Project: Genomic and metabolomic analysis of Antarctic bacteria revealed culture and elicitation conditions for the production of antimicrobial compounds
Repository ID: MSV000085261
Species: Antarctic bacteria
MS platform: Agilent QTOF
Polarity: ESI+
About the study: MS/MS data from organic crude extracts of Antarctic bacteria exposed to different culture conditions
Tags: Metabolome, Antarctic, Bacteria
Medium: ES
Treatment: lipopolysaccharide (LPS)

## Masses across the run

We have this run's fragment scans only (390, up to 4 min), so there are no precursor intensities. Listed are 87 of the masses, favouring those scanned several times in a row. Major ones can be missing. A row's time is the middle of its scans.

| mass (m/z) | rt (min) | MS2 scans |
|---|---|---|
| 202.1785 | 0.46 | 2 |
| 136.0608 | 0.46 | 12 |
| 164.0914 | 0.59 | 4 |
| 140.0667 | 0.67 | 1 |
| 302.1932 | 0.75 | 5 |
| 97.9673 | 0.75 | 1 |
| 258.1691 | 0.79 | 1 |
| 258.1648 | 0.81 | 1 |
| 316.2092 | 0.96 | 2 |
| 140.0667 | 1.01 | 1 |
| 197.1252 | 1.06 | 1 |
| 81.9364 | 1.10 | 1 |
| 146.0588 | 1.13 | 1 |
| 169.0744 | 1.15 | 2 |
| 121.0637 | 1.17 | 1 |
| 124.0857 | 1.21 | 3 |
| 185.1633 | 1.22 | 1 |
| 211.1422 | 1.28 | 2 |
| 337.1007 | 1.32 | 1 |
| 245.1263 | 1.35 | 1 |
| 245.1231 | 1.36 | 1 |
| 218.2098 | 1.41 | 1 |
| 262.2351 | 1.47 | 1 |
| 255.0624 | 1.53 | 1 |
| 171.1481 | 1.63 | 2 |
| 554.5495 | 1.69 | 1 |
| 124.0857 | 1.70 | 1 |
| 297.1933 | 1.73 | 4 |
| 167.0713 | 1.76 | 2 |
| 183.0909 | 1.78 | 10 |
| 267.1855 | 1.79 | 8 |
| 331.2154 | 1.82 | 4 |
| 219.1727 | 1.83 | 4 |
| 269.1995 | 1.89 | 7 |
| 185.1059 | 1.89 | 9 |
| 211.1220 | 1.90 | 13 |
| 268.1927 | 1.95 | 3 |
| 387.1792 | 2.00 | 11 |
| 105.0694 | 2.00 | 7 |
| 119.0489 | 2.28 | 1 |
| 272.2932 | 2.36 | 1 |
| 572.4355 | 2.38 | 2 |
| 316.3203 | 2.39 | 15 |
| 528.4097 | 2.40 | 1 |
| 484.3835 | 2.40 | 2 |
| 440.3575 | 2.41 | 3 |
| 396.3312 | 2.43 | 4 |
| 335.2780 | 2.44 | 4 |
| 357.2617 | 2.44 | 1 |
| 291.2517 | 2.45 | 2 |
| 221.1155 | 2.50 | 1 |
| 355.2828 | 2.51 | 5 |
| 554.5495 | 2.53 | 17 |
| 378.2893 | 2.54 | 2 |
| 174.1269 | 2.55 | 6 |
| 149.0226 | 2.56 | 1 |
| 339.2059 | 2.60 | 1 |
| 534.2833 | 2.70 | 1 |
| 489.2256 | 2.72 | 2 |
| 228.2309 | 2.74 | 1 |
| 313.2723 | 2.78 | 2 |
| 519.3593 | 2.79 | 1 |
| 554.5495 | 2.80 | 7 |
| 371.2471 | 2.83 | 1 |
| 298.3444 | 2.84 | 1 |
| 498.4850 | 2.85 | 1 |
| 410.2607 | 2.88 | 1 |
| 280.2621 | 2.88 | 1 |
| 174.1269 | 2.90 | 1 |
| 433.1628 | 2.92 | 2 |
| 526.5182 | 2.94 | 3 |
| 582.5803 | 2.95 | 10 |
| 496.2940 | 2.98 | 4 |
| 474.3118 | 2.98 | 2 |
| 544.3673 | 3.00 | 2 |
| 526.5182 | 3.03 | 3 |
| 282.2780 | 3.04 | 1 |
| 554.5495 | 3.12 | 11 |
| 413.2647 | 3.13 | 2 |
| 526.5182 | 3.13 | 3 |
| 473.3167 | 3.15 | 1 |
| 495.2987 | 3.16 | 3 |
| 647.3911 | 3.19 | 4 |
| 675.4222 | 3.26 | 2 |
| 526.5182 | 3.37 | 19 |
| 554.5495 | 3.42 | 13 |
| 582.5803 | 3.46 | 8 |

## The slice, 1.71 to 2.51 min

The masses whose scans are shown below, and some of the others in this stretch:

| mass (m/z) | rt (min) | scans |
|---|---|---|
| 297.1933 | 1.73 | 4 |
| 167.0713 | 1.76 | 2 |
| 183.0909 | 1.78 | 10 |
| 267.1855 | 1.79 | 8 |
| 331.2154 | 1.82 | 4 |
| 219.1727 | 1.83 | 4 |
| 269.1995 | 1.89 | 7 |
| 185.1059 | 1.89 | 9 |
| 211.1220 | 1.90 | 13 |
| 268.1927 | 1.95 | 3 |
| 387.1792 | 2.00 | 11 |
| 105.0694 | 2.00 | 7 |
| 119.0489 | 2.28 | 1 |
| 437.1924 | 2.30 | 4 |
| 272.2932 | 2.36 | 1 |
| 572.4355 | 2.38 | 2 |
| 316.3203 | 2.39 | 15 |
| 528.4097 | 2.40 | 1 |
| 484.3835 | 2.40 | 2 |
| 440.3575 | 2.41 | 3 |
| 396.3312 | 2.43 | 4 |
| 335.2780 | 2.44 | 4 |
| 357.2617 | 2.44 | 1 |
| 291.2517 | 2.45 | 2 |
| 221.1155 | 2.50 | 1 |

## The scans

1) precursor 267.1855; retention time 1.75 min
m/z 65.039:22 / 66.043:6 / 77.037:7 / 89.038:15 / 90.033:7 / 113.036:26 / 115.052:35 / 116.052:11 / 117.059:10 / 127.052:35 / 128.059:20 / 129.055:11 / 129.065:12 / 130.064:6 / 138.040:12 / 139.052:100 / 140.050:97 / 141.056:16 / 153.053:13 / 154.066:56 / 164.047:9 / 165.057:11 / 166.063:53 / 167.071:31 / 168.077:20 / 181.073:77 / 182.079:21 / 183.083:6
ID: Probably not a sample metabolite as such: calcium adduct ion, CaC14H29NO+. Confidence 0.55.

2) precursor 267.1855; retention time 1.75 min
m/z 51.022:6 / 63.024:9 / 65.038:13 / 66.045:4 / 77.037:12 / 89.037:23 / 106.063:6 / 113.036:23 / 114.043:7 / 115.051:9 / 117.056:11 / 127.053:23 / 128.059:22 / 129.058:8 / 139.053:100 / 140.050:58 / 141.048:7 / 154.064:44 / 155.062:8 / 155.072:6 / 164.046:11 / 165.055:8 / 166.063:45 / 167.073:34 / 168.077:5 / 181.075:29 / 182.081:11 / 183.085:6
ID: Probably not a sample metabolite as such: calcium adduct ion, CaC14H29NO+. Confidence 0.55.

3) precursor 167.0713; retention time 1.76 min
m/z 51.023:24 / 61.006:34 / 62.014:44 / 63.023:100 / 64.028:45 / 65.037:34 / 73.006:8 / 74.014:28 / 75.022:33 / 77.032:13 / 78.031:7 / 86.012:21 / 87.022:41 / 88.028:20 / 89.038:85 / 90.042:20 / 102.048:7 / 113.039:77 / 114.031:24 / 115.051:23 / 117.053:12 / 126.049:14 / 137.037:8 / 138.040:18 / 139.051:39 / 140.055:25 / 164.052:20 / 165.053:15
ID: Neutral losses: 3 H2O to 113.039. Small ions: 113.039 C9H5+, 63.023 C5H3+, 51.023 C4H3+. Formula candidates: C9H11O3+ 0.41.

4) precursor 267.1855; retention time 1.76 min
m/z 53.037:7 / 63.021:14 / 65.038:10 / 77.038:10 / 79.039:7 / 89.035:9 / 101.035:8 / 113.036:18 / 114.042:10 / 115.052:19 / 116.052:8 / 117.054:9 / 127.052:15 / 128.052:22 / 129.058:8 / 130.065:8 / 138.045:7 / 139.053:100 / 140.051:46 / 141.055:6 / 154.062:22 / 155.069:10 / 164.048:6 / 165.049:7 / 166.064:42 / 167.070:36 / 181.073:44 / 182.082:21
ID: Probably not a sample metabolite as such: calcium adduct ion, CaC14H29NO+. Confidence 0.55.

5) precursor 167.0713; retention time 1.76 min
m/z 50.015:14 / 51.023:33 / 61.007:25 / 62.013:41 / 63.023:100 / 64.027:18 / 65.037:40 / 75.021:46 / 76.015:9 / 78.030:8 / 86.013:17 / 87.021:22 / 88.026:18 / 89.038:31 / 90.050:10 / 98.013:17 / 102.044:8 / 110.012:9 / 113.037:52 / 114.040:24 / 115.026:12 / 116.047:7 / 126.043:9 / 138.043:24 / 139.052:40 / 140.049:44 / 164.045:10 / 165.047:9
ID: Small ions: 63.023 C5H3+. Formula candidates: C9H11O3+ 0.33.

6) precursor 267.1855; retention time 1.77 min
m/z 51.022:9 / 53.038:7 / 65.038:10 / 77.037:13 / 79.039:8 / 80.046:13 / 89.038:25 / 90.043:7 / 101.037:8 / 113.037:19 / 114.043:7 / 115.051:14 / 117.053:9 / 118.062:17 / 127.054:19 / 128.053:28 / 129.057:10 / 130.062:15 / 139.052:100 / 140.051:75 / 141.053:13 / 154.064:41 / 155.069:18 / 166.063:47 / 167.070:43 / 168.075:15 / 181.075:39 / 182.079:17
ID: Probably not a sample metabolite as such: calcium adduct ion, CaC14H29NO+. Confidence 0.55.

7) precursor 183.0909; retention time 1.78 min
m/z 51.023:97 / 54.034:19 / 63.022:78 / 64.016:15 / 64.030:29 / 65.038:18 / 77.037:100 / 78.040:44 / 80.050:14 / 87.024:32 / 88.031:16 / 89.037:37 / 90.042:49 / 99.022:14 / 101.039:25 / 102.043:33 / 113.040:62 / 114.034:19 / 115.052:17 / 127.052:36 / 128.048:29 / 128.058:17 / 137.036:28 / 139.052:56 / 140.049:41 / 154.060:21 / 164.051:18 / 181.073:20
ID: The ion is C12H11N2+. This scan alone may not settle the call. Much of the strong signal is not assigned to this ion.

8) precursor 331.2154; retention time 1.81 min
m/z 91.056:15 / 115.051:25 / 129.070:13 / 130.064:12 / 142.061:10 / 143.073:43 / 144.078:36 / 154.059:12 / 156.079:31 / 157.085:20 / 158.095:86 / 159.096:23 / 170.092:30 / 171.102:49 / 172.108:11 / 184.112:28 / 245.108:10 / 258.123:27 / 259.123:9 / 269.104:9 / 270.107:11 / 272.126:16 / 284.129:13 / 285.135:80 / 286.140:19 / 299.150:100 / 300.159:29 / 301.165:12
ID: Ion formula probably C23H27N2+. Much of the strong signal is not assigned to this ion.

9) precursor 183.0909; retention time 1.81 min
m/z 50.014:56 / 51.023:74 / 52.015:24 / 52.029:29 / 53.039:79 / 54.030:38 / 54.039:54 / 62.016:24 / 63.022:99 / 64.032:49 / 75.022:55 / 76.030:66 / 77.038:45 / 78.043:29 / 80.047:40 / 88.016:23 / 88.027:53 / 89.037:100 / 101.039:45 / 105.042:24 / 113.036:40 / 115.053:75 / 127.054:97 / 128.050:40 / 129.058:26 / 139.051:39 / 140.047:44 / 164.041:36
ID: Likely formula C12H10N2 ([M+H]+, ion C12H11N2+). This scan alone may not settle the call. Confidence 0.92.
Peak formulas, by exact mass:
m/z 51.023 C4H3+
m/z 53.039 C4H5+
m/z 63.022 C5H3+
m/z 77.038 C6H5+
m/z 101.039 C8H5+ (C4H6N2 lost)
m/z 115.053 C9H7+ (C3H4N2 lost)
m/z 127.054 C10H7+ (C2H4N2 lost)
m/z 128.050 C9H6N+ (C3H5N lost)
Ranked candidates for C12H10N2 [M+H]+:
5,10-dihydrophenazine, c1ccc2c(c1)Nc1ccccc1N2: 0.07
9H-carbazol-3-amine, Nc1ccc2[nH]c3ccccc3c2c1: 0.05
not listed: 0.88

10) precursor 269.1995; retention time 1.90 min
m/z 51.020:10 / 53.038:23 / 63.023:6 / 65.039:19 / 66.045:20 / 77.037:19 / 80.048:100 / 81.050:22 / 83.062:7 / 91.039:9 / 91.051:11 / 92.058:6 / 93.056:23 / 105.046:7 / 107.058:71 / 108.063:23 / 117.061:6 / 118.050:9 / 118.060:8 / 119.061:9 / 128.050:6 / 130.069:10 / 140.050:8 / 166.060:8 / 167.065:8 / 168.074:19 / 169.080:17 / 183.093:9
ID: Likely formula C18H24N2 ([M+H]+, ion C18H25N2+). This scan alone may not settle the call. Confidence 0.93.
Peak formulas, by exact mass:
m/z 53.038 C4H5+
m/z 63.023 C5H3+
m/z 65.039 C5H5+
m/z 77.037 C6H5+
m/z 80.048 C5H6N+
m/z 107.058 C6H7N2+
m/z 119.061 C7H7N2+
m/z 128.050 C9H6N+
m/z 140.050 C10H6N+
Ranked candidates for C18H24N2 [M+H]+:
6PPD, CC(C)CC(C)Nc1ccc(Nc2ccccc2)cc1: 0.22
4-N-hexan-2-yl-1-N-phenylbenzene-1,4-diamine, CCCCC(C)Nc1ccc(Nc2ccccc2)cc1: 0.11
not listed: 0.67

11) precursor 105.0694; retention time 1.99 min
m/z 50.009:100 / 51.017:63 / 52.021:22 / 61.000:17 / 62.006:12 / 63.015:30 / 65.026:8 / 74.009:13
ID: The ion is C8H9+. Much of the strong signal is not assigned to this ion.

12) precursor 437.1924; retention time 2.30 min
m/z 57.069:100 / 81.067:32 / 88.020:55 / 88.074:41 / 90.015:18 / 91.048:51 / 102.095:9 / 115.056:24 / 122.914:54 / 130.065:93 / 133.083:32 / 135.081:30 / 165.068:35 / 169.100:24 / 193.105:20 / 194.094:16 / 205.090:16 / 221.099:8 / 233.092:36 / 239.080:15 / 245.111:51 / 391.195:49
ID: Ion formula probably C24H30NaO6+. This scan alone may not settle the call. Much of the strong signal is not assigned to this ion.

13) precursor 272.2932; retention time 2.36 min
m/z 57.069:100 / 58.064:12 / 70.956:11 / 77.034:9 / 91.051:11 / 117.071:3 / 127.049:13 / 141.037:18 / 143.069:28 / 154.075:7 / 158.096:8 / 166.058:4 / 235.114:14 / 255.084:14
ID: Ion formula probably C17H38NO+. This scan alone may not settle the call. Confidence 0.76.
Peak formulas, by exact mass:
m/z 57.069 C4H9+
m/z 58.064 C3H8N+

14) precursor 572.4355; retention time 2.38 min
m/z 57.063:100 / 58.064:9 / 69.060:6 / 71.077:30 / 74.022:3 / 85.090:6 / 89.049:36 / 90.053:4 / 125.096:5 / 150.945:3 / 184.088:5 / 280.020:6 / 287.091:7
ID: The ion is C28H62NO10+. This scan alone may not settle the call. Much of the strong signal is not assigned to this ion.

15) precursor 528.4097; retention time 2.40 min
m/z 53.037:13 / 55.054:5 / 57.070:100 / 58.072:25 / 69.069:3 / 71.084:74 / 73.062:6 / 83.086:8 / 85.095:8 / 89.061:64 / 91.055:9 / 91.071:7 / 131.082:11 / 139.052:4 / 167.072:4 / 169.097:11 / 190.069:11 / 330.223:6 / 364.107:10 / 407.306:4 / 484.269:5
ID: Tentatively CCCCCCCCCCOCCOCCOCCOCCOCCOCCOCCOCCO or a related isomer (C26H54O9, [M+NH4]+). This scan alone may not settle the call. Confidence 0.62.
Peak formulas, by exact mass:
m/z 53.037 C4H5+
m/z 55.054 C4H7+
m/z 57.070 C4H9+
m/z 71.084 C5H11+
m/z 83.086 C6H11+
m/z 91.055 C7H7+
m/z 190.069 C7H12NO5+

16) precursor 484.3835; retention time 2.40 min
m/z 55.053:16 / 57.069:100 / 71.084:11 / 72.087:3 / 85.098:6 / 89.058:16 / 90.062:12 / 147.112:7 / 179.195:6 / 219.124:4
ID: Likely formula C24H50O8 ([M+NH4]+, ion C24H54NO8+). Confidence 0.90. Class: Organooxygen compounds.
Peak formulas, by exact mass:
m/z 55.053 C4H7+
m/z 57.069 C4H9+
m/z 71.084 C5H11+
m/z 89.058 C4H9O2+
Ranked candidates for C24H50O8 [M+NH4]+:
CCCCCCCCCCOCCOCCOCCOCCOCCOCCOCCO: 0.50
CC(C)CCCCCCCOCCOCCOCCOCCOCCOCCOCCO: 0.05
CCCCCCCCOCCOCCOCCOCCOCCOCCOCCOCC: 0.04
not listed: 0.41

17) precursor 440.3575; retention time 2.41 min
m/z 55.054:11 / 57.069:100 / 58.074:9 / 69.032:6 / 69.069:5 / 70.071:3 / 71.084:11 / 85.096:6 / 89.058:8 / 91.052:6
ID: Likely formula C22H46O7 ([M+NH4]+, ion C22H50NO7+). Confidence 0.83. Class: Organooxygen compounds.
Peak formulas, by exact mass:
m/z 55.054 C4H7+
m/z 57.069 C4H9+
m/z 69.032 C4H5O+
m/z 69.069 C5H9+
m/z 71.084 C5H11+
m/z 89.058 C4H9O2+
Ranked candidates for C22H46O7 [M+NH4]+:
CCCCCCCCCCOCCOCCOCCOCCOCCOCCO: 0.50
not listed: 0.50

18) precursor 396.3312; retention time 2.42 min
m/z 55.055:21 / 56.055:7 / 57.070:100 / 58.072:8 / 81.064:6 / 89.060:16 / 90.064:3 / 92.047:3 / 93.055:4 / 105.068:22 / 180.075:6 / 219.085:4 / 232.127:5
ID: Ion formula probably C20H46NO6+. Confidence 0.68.
Peak formulas, by exact mass:
m/z 55.055 C4H7+
m/z 57.070 C4H9+
m/z 89.060 C4H9O2+
m/z 93.055 C3H9O3+
Ranked candidates for C20H42O6 [M+NH4]+:
2-[2-[2-[2-(2-decoxyethoxy)ethoxy]ethoxy]ethoxy]ethanol, CCCCCCCCCCOCCOCCOCCOCCOCCO: 0.16
CCCCC(CC)CCCOCCOCCOCCOCCOCCO: 0.06
CCCCCCC(C)CCOCCOCCOCCOCCOCCO: 0.04
not listed: 0.74

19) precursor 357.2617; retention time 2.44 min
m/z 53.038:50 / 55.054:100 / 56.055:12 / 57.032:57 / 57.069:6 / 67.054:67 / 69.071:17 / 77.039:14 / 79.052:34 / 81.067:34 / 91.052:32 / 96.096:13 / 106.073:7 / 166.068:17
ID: Likely formula C20H36O5 ([M+H]+, ion C20H37O5+). This scan alone may not settle the call. Confidence 0.71.
Peak formulas, by exact mass:
m/z 53.038 C4H5+
m/z 55.054 C4H7+
m/z 57.069 C4H9+
m/z 67.054 C5H7+
m/z 69.071 C5H9+
m/z 77.039 C6H5+

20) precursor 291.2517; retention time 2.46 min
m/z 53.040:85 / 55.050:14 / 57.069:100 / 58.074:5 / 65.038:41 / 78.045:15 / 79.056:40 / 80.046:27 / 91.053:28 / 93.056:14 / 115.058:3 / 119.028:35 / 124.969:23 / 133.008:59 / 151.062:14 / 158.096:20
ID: Ion formula probably C16H35O4+. This scan alone may not settle the call. Confidence 0.73.
Peak formulas, by exact mass:
m/z 53.040 C4H5+
m/z 57.069 C4H9+
m/z 65.038 C5H5+
m/z 91.053 C7H7+
m/z 93.056 C3H9O3+

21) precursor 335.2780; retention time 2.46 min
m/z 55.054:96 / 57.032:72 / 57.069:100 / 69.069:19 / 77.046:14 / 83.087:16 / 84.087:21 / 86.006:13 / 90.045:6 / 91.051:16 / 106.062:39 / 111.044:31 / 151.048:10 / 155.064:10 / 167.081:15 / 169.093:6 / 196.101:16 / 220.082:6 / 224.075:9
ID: Likely formula C18H38O5 ([M+H]+, ion C18H39O5+). Confidence 0.92. Class: Organooxygen compounds. This scan alone may not settle the call.
Peak formulas, by exact mass:
m/z 55.054 C4H7+
m/z 57.032 C3H5O+
m/z 57.069 C4H9+
m/z 69.069 C5H9+
m/z 83.087 C6H11+
m/z 111.044 C6H7O2+
Ranked candidates for C18H38O5 [M+H]+:
2-[2-[2-(2-decoxyethoxy)ethoxy]ethoxy]ethanol, CCCCCCCCCCOCCOCCOCCOCCO: 0.42
2-[2-[2-[2-(3-methylnonoxy)ethoxy]ethoxy]ethoxy]ethanol, CCCCCCC(C)CCOCCOCCOCCOCCO: 0.05
not listed: 0.53

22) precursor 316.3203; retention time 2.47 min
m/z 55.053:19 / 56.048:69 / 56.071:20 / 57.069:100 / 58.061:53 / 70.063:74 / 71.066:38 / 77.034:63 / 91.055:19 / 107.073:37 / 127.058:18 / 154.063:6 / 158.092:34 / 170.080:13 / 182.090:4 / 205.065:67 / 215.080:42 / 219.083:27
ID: Likely formula C19H41NO2 ([M+H]+, ion C19H42NO2+). Much of the strong signal is not assigned to this ion.

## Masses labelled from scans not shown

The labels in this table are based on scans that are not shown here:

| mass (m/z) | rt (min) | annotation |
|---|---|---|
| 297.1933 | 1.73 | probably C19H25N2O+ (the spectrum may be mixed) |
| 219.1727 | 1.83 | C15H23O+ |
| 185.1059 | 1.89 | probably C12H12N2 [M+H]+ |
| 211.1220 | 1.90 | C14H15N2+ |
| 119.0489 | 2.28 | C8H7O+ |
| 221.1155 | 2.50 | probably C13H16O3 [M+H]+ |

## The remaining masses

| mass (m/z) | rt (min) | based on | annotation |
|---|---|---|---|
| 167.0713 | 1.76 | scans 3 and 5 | unknown |
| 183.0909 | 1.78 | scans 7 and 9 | probably C12H10N2 [M+H]+ |
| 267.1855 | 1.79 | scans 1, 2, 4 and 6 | probably a calcium adduct ion |
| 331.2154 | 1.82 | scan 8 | tentatively C23H27N2+ (the spectrum may be mixed) |
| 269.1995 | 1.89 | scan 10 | probably C18H24N2 [M+H]+ |
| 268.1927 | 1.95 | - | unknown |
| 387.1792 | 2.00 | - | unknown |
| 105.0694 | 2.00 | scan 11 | probably C8H9+ (the spectrum may be mixed) |
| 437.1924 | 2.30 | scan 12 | tentatively C24H30NaO6+ (the spectrum may be mixed) |
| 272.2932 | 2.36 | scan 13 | tentatively C17H38NO+ |
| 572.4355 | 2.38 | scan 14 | probably C28H62NO10+ (the spectrum may be mixed), in a PEG-type series, so probably a contaminant |
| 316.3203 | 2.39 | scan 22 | probably C19H41NO2 [M+H]+ (the spectrum may be mixed) |
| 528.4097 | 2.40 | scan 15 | tentatively CCCCCCCCCCOCCOCCOCCOCCOCCOCCOCCOCCO or an isomer, C26H54O9 [M+NH4]+, usually a lab contaminant |
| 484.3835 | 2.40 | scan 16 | probably C24H50O8 [M+NH4]+, in a PEG-type series, so probably a contaminant |
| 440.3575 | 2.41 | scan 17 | probably C22H46O7 [M+NH4]+, in a PEG-type series, so probably a contaminant |
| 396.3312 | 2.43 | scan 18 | tentatively C20H46NO6+, in a PEG-type series, so probably a contaminant |
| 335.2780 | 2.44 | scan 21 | probably C18H38O5 [M+H]+ |
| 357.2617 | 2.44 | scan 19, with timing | probably C20H36O5 [M+H]+, though it may just be [M+Na]+ of the molecule that gives 335.2780 (C18H38O5) |
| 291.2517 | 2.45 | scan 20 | tentatively C16H35O4+ |